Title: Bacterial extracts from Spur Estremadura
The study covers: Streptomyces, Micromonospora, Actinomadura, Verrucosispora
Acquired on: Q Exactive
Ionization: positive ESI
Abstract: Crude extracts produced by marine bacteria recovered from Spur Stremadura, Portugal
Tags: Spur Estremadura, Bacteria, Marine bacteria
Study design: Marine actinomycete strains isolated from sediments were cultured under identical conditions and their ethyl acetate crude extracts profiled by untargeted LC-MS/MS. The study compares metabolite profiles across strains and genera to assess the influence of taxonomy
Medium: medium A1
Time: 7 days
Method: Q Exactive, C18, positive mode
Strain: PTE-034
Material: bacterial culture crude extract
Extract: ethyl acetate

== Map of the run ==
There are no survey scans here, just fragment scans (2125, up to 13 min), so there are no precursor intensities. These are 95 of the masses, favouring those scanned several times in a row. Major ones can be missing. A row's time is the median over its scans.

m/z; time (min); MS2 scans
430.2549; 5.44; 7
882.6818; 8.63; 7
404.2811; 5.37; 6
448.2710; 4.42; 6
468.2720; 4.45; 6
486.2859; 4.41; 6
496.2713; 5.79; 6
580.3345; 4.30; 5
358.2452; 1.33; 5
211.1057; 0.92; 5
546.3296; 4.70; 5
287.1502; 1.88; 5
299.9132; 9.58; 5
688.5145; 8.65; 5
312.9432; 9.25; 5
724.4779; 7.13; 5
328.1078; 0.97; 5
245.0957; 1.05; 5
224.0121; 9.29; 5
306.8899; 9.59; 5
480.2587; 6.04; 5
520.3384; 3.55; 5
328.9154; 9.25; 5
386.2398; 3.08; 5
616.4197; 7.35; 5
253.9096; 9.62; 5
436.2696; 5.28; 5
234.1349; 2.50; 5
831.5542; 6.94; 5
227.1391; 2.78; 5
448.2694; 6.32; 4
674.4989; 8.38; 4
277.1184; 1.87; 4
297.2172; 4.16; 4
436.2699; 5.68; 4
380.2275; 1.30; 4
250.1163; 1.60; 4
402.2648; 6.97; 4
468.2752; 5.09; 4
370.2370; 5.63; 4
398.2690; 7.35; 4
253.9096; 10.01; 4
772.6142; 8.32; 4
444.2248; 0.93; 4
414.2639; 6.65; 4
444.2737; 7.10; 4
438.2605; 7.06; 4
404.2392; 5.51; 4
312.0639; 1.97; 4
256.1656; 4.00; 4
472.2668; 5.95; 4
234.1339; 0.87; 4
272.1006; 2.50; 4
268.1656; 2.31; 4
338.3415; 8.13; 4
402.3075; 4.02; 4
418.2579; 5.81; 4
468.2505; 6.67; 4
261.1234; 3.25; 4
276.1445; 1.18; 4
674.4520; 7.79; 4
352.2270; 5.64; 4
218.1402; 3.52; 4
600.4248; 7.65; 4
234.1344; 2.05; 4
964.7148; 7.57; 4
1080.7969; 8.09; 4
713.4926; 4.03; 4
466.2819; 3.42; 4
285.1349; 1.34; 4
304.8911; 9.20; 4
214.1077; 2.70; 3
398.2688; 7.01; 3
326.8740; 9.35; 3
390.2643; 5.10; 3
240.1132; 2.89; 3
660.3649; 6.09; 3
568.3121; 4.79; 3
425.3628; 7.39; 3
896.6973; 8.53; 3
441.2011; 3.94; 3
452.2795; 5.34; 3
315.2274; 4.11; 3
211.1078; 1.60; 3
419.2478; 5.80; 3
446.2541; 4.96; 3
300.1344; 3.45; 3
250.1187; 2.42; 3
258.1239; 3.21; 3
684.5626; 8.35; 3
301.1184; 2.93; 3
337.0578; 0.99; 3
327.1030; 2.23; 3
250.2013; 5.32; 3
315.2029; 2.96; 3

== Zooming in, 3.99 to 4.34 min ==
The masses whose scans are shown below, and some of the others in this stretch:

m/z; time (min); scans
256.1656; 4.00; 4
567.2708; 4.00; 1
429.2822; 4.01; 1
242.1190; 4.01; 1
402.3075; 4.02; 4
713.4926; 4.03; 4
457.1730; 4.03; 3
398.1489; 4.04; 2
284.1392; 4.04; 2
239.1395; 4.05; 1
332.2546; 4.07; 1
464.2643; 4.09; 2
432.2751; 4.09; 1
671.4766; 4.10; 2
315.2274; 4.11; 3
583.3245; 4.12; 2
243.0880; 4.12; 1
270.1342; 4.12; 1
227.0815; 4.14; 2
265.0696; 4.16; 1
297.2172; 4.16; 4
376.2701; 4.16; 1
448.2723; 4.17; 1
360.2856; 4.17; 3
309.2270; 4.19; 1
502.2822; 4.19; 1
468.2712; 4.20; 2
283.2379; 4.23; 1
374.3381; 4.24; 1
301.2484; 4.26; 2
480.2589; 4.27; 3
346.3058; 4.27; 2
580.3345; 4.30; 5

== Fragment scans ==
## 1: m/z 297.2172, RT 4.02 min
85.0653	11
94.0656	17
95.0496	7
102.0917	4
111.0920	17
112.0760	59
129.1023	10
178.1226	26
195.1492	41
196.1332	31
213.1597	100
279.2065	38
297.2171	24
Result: The ion is C16H29N2O3+.
Assigned peaks: 85.0653: C5H9O+; 94.0656: C6H8N+; 95.0496: C6H7O+; 111.0920: C6H11N2+ (loss of C10H18O3); 112.0760: C6H10NO+ (loss of C10H19NO2); 129.1023: C6H13N2O+ (loss of C10H16O2); 178.1226: C11H16NO+ (loss of C5H13NO2); 195.1492: C11H19N2O+ (loss of C5H10O2); 196.1332: C11H18NO2+ (loss of C5H11NO); 213.1597: C11H21N2O2+ (loss of C5H8O); 279.2065: C16H27N2O2+ (loss of H2O); 297.2171: C16H29N2O3+ (precursor)

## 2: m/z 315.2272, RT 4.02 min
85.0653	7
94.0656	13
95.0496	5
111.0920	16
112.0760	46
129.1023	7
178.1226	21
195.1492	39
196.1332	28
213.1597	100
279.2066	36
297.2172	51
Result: Ion C16H31N2O4+, likely [M+H]+ of C16H30N2O4; structure open.
Possible structures for C16H30N2O4 [M+H]+ (probability): 0.15 CC(C)CC(=O)NCC1CCC(NC(=O)CC(C)C)C(O)O1; 0.85 not listed
Assigned peaks: 85.0653: C5H9O+; 94.0656: C6H8N+; 95.0496: C6H7O+; 111.0920: C6H11N2+; 112.0760: C6H10NO+; 129.1023: C6H13N2O+ (loss of C10H18O3); 195.1492: C11H19N2O+ (loss of C5H12O3); 196.1332: C11H18NO2+ (loss of C5H13NO2); 213.1597: C11H21N2O2+ (loss of C5H10O2); 279.2066: C16H27N2O2+ (loss of 2 H2O); 297.2172: C16H29N2O3+ (loss of H2O)

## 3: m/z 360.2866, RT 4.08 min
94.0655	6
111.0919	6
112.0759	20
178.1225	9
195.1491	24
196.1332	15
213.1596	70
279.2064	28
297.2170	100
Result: Ion formula probably C18H38N3O4+.
Assigned peaks: 94.0655: C6H8N+; 111.0919: C6H11N2+; 112.0759: C6H10NO+; 178.1225: C11H16NO+; 195.1491: C11H19N2O+; 196.1332: C11H18NO2+; 213.1596: C11H21N2O2+ (loss of C7H17NO2); 279.2064: C16H27N2O2+; 297.2170: C16H29N2O3+

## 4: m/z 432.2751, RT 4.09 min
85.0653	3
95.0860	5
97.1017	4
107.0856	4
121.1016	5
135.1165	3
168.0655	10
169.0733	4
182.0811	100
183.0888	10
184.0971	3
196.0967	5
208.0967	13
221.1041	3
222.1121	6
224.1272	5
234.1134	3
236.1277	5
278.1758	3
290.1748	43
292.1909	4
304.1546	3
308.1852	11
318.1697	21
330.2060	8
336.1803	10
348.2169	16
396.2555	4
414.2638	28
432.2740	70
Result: Ion C25H38NO5+, likely [M+H]+ of C25H37NO5; structure open.
Assigned peaks: 95.0860: C7H11+; 121.1016: C9H13+; 168.0655: C8H10NO3+; 182.0811: C9H12NO3+; 196.0967: C10H14NO3+; 208.0967: C11H14NO3+; 222.1121: C12H16NO3+; 224.1272: C12H18NO3+; 236.1277: C13H18NO3+ (loss of C12H20O2); 290.1748: C17H24NO3+ (loss of C8H14O2); 308.1852: C17H26NO4+ (loss of C8H12O); 318.1697: C18H24NO4+ (loss of C7H14O); 330.2060: C20H28NO3+ (loss of C5H10O2); 336.1803: C18H26NO5+ (loss of C7H12); 348.2169: C20H30NO4+ (loss of C5H8O); 414.2638: C25H36NO4+ (loss of H2O); 432.2740: C25H38NO5+ (precursor)

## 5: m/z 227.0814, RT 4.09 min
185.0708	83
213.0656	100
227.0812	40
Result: The ion is C13H11N2O2+.
Assigned peaks: 185.0708: C11H9N2O+ (loss of C2H2O); 213.0656: C12H9N2O2+ (loss of CH2); 227.0812: C13H11N2O2+ (precursor)

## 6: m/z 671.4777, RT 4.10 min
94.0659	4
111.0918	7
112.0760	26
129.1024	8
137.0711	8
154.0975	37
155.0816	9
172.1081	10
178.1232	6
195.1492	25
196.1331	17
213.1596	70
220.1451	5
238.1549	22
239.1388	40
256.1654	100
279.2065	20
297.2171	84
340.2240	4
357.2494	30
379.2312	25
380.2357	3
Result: Small ions: 154.0975 C7H12N3O+, 111.0918 C6H11N2+. No formula scored well. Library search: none.

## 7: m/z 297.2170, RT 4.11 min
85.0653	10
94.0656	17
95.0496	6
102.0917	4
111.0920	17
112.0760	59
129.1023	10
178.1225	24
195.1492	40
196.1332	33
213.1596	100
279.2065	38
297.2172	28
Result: Elutes with scan 2, and the two masses fit one molecule, C16H30N2O4, as [M+H]+ there and [M+H-H2O]+ here. So this ion is probably C16H29N2O3+.
Assigned peaks: 85.0653: C5H9O+; 94.0656: C6H8N+; 95.0496: C6H7O+; 111.0920: C6H11N2+ (loss of C10H18O3); 112.0760: C6H10NO+ (loss of C10H19NO2); 129.1023: C6H13N2O+ (loss of C10H16O2); 178.1225: C11H16NO+ (loss of C5H13NO2); 195.1492: C11H19N2O+ (loss of C5H10O2); 196.1332: C11H18NO2+ (loss of C5H11NO); 213.1596: C11H21N2O2+ (loss of C5H8O); 279.2065: C16H27N2O2+ (loss of H2O); 297.2172: C16H29N2O3+ (precursor)

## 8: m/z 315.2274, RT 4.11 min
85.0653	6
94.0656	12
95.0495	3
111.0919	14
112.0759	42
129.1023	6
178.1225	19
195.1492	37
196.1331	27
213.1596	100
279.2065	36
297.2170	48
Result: Ion C16H31N2O4+, likely [M+H]+ of C16H30N2O4; structure open.
Possible structures for C16H30N2O4 [M+H]+ (probability): 0.15 CC(C)CC(=O)NCC1CCC(NC(=O)CC(C)C)C(O)O1; 0.85 not listed
Assigned peaks: 85.0653: C5H9O+; 94.0656: C6H8N+; 111.0919: C6H11N2+; 112.0759: C6H10NO+; 129.1023: C6H13N2O+ (loss of C10H18O3); 195.1492: C11H19N2O+ (loss of C5H12O3); 196.1331: C11H18NO2+ (loss of C5H13NO2); 213.1596: C11H21N2O2+ (loss of C5H10O2); 279.2065: C16H27N2O2+ (loss of 2 H2O); 297.2170: C16H29N2O3+ (loss of H2O)

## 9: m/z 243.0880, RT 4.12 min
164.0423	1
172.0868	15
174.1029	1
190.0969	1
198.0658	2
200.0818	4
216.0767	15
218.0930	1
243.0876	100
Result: [M+H]+, C12H10N4O2, Oc1nc(O)c2nc3cc(C)c(C)cc3nc2n1, lumichrome [level 2]. Compound class: Pteridines and derivatives.
Assigned peaks: 172.0868: C10H10N3+ (loss of C2HNO2); 198.0658: C11H8N3O+ (loss of CH3NO); 200.0818: C11H10N3O+ (loss of HNCO); 216.0767: C11H10N3O2+ (loss of HCN); 243.0876: C12H11N4O2+ (precursor)

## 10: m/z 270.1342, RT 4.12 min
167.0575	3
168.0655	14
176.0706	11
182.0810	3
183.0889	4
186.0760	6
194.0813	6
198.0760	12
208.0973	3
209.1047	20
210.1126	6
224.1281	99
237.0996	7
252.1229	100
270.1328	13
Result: Ion C13H20NO5+, likely [M+H]+ of C13H19NO5; structure open.
Assigned peaks: 168.0655: C8H10NO3+ (loss of C5H10O2); 176.0706: C10H10NO2+; 186.0760: C8H12NO4+ (loss of C5H8O); 194.0813: C10H12NO3+ (loss of C3H8O2); 198.0760: C9H12NO4+ (loss of C4H8O); 209.1047: C11H15NO3+•; 210.1126: C11H16NO3+ (loss of C2H4O2); 224.1281: C12H18NO3+ (loss of CH2O2); 252.1229: C13H18NO4+ (loss of H2O); 270.1328: C13H20NO5+ (precursor)

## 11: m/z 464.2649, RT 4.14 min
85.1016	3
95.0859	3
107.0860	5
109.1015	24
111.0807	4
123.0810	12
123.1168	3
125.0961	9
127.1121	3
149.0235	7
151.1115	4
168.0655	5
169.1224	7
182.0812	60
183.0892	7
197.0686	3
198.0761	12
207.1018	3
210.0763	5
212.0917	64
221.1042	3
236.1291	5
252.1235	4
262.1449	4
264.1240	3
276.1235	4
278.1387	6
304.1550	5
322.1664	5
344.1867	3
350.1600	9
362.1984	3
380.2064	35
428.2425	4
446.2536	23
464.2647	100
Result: Ion formula probably C25H38NO7+.
Assigned peaks: 85.1016: C6H13+; 95.0859: C7H11+; 107.0860: C8H11+; 109.1015: C8H13+; 111.0807: C7H11O+; 123.0810: C8H11O+; 123.1168: C9H15+; 125.0961: C8H13O+; 127.1121: C8H15O+; 149.0235: C8H5O3+; 151.1115: C10H15O+; 168.0655: C8H10NO3+; 169.1224: C10H17O2+; 182.0812: C9H12NO3+; 183.0892: C9H13NO3+•; 198.0761: C9H12NO4+; 207.1018: C12H15O3+; 210.0763: C10H12NO4+; 212.0917: C10H14NO4+; 236.1291: C13H18NO3+; 252.1235: C13H18NO4+; 262.1449: C15H20NO3+; 264.1240: C14H18NO4+; 276.1235: C15H18NO4+ (loss of C10H20O3); 278.1387: C15H20NO4+ (loss of C10H18O3); 304.1550: C17H22NO4+ (loss of C8H16O3); 322.1664: C17H24NO5+ (loss of C8H14O2); 344.1867: C20H26NO4+ (loss of C5H12O3); 350.1600: C18H24NO6+ (loss of C7H14O); 362.1984: C20H28NO5+ (loss of C5H10O2); 380.2064: C20H30NO6+ (loss of C5H8O); 428.2425: C25H34NO5+ (loss of 2 H2O); 446.2536: C25H36NO6+ (loss of H2O); 464.2647: C25H38NO7+ (precursor)

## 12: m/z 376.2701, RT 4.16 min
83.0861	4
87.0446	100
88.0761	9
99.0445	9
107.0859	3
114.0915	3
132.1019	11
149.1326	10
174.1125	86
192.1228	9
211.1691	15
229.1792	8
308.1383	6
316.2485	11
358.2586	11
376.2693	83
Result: Ion C19H38NO6+, likely [M+H]+ of C19H37NO6; structure open.
Assigned peaks: 83.0861: C6H11+; 87.0446: C4H7O2+; 88.0761: C4H10NO+; 99.0445: C5H7O2+; 132.1019: C6H14NO2+; 149.1326: C11H17+; 174.1125: C8H16NO3+; 192.1228: C8H18NO4+ (loss of C11H20O2); 211.1691: C13H23O2+ (loss of C6H15NO4); 229.1792: C13H25O3+ (loss of C6H13NO3); 316.2485: C17H34NO4+ (loss of C2H4O2); 358.2586: C19H36NO5+ (loss of H2O); 376.2693: C19H38NO6+ (precursor)

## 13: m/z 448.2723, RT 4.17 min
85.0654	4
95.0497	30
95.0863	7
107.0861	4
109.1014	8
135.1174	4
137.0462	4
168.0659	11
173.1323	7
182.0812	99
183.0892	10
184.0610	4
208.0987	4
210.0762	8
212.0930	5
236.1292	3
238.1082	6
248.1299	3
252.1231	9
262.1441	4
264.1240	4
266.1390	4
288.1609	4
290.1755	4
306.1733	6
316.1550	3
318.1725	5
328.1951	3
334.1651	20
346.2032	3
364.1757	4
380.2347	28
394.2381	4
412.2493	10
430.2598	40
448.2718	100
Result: Ion C25H38NO6+, likely [M+H]+ of C25H37NO6; structure open.
Assigned peaks: 95.0497: C6H7O+; 95.0863: C7H11+; 107.0861: C8H11+; 109.1014: C8H13+; 168.0659: C8H10NO3+; 173.1323: C13H17+; 182.0812: C9H12NO3+; 184.0610: C8H10NO4+; 210.0762: C10H12NO4+; 212.0930: C10H14NO4+; 238.1082: C12H16NO4+; 252.1231: C13H18NO4+ (loss of C12H20O2); 264.1240: C14H18NO4+ (loss of C11H20O2); 266.1390: C14H20NO4+ (loss of C11H18O2); 290.1755: C17H24NO3+ (loss of C8H14O3); 318.1725: C18H24NO4+ (loss of C7H14O2); 334.1651: C18H24NO5+ (loss of C7H14O); 364.1757: C19H26NO6+ (loss of C6H12); 412.2493: C25H34NO4+ (loss of 2 H2O); 430.2598: C25H36NO5+ (loss of H2O); 448.2718: C25H38NO6+ (precursor)

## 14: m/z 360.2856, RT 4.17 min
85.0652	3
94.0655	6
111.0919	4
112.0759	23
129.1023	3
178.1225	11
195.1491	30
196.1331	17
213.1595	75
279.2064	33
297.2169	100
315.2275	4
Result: Ion formula probably C18H38N3O4+.
Assigned peaks: 94.0655: C6H8N+; 111.0919: C6H11N2+; 112.0759: C6H10NO+; 178.1225: C11H16NO+; 195.1491: C11H19N2O+; 196.1331: C11H18NO2+; 213.1595: C11H21N2O2+ (loss of C7H17NO2); 279.2064: C16H27N2O2+; 297.2169: C16H29N2O3+

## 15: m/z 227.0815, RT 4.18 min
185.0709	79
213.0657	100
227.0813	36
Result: The ion is C13H11N2O2+.
Assigned peaks: 185.0709: C11H9N2O+ (loss of C2H2O); 213.0657: C12H9N2O2+ (loss of CH2); 227.0813: C13H11N2O2+ (precursor)

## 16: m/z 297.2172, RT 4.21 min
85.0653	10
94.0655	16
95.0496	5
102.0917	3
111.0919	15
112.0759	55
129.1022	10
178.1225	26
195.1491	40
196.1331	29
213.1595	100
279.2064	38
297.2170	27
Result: Comes out with scan 2, and together they fit one molecule, C16H30N2O4, as [M+H]+ there and [M+H-H2O]+ here. So this ion is probably C16H29N2O3+.
Assigned peaks: 85.0653: C5H9O+; 94.0655: C6H8N+; 95.0496: C6H7O+; 111.0919: C6H11N2+ (loss of C10H18O3); 112.0759: C6H10NO+ (loss of C10H19NO2); 129.1022: C6H13N2O+ (loss of C10H16O2); 178.1225: C11H16NO+ (loss of C5H13NO2); 195.1491: C11H19N2O+ (loss of C5H10O2); 196.1331: C11H18NO2+ (loss of C5H11NO); 213.1595: C11H21N2O2+ (loss of C5H8O); 279.2064: C16H27N2O2+ (loss of H2O); 297.2170: C16H29N2O3+ (precursor)

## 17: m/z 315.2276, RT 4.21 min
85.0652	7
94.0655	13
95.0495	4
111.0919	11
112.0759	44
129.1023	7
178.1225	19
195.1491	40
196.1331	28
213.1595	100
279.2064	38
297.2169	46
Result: Ion C16H31N2O4+, likely [M+H]+ of C16H30N2O4; structure open.
Possible structures for C16H30N2O4 [M+H]+ (probability): 0.15 CC(C)CC(=O)NCC1CCC(NC(=O)CC(C)C)C(O)O1; 0.85 not listed
Assigned peaks: 85.0652: C5H9O+; 94.0655: C6H8N+; 111.0919: C6H11N2+; 112.0759: C6H10NO+; 129.1023: C6H13N2O+ (loss of C10H18O3); 195.1491: C11H19N2O+ (loss of C5H12O3); 196.1331: C11H18NO2+ (loss of C5H13NO2); 213.1595: C11H21N2O2+ (loss of C5H10O2); 279.2064: C16H27N2O2+ (loss of 2 H2O); 297.2169: C16H29N2O3+ (loss of H2O)

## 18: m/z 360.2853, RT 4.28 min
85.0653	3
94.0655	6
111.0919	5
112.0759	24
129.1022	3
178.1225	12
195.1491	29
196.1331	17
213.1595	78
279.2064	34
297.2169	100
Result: Ion formula probably C18H38N3O4+.
Assigned peaks: 94.0655: C6H8N+; 111.0919: C6H11N2+; 112.0759: C6H10NO+; 178.1225: C11H16NO+; 195.1491: C11H19N2O+; 196.1331: C11H18NO2+; 213.1595: C11H21N2O2+ (loss of C7H17NO2); 279.2064: C16H27N2O2+; 297.2169: C16H29N2O3+

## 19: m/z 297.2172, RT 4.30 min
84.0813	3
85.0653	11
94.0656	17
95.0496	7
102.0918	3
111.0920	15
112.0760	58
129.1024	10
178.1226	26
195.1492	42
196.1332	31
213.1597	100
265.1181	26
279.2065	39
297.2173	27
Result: This mass peaks at the same time as that of scan 2, and the two masses fit one molecule, C16H30N2O4, as [M+H]+ there and [M+H-H2O]+ here. That would make the ion C16H29N2O3+.
Assigned peaks: 85.0653: C5H9O+; 94.0656: C6H8N+; 95.0496: C6H7O+; 111.0920: C6H11N2+ (loss of C10H18O3); 112.0760: C6H10NO+ (loss of C10H19NO2); 129.1024: C6H13N2O+ (loss of C10H16O2); 178.1226: C11H16NO+ (loss of C5H13NO2); 195.1492: C11H19N2O+ (loss of C5H10O2); 196.1332: C11H18NO2+ (loss of C5H11NO); 213.1597: C11H21N2O2+ (loss of C5H8O); 279.2065: C16H27N2O2+ (loss of H2O); 297.2173: C16H29N2O3+ (precursor)

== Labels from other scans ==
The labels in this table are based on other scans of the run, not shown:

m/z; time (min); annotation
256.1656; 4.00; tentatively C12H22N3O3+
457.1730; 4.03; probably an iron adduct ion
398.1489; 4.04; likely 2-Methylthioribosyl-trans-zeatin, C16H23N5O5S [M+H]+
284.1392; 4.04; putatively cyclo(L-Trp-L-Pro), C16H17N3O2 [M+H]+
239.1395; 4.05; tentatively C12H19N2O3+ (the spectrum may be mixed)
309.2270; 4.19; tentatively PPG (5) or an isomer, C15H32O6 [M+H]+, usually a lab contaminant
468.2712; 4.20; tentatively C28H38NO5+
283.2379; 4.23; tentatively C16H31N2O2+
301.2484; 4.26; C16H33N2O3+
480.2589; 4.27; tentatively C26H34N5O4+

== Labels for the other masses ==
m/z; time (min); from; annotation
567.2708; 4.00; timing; probably [2M+H]+ of the molecule that gives 284.1392 (putatively cyclo(L-Trp-L-Pro))
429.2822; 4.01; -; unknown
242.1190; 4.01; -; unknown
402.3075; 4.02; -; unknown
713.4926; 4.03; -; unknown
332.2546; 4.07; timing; probably [M+NH4]+ of the molecule that gives 315.2274 (C16H30N2O4)
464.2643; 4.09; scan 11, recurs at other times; tentatively C25H38NO7+ (perhaps background, or a peak's tail)
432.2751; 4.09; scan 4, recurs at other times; probably C25H37NO5 [M+H]+ (perhaps background, or a peak's tail)
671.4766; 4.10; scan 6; unknown
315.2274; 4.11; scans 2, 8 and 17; probably C16H30N2O4 [M+H]+
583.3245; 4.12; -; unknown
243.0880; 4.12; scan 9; putatively lumichrome, C12H10N4O2 [M+H]+
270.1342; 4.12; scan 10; probably C13H19NO5 [M+H]+
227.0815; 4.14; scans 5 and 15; C13H11N2O2+
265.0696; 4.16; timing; probably [M+Na]+ of the molecule that gives 243.0880 (putatively lumichrome)
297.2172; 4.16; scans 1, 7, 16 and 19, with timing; probably [M+H-H2O]+ of the molecule that gives 315.2274 (C16H30N2O4)
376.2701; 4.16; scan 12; probably C19H37NO6 [M+H]+
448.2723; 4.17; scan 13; probably C25H37NO6 [M+H]+
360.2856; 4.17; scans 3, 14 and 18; tentatively C18H38N3O4+
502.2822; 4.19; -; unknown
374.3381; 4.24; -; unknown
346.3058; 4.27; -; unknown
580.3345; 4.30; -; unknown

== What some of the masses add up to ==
- At 4.04 min, 2 masses probably come from one molecule, putatively cyclo(L-Trp-L-Pro) (C16H17N3O2): 284.1392 [M+H]+ and 567.2708 [2M+H]+.
- At 4.11 min, 3 masses probably come from one molecule, C16H30N2O4: 315.2274 [M+H]+, 332.2546 [M+NH4]+ and 297.2172 [M+H-H2O]+.
- At 4.12 min, 2 masses probably come from one molecule, putatively lumichrome (C12H10N4O2): 243.0880 [M+H]+ and 265.0696 [M+Na]+.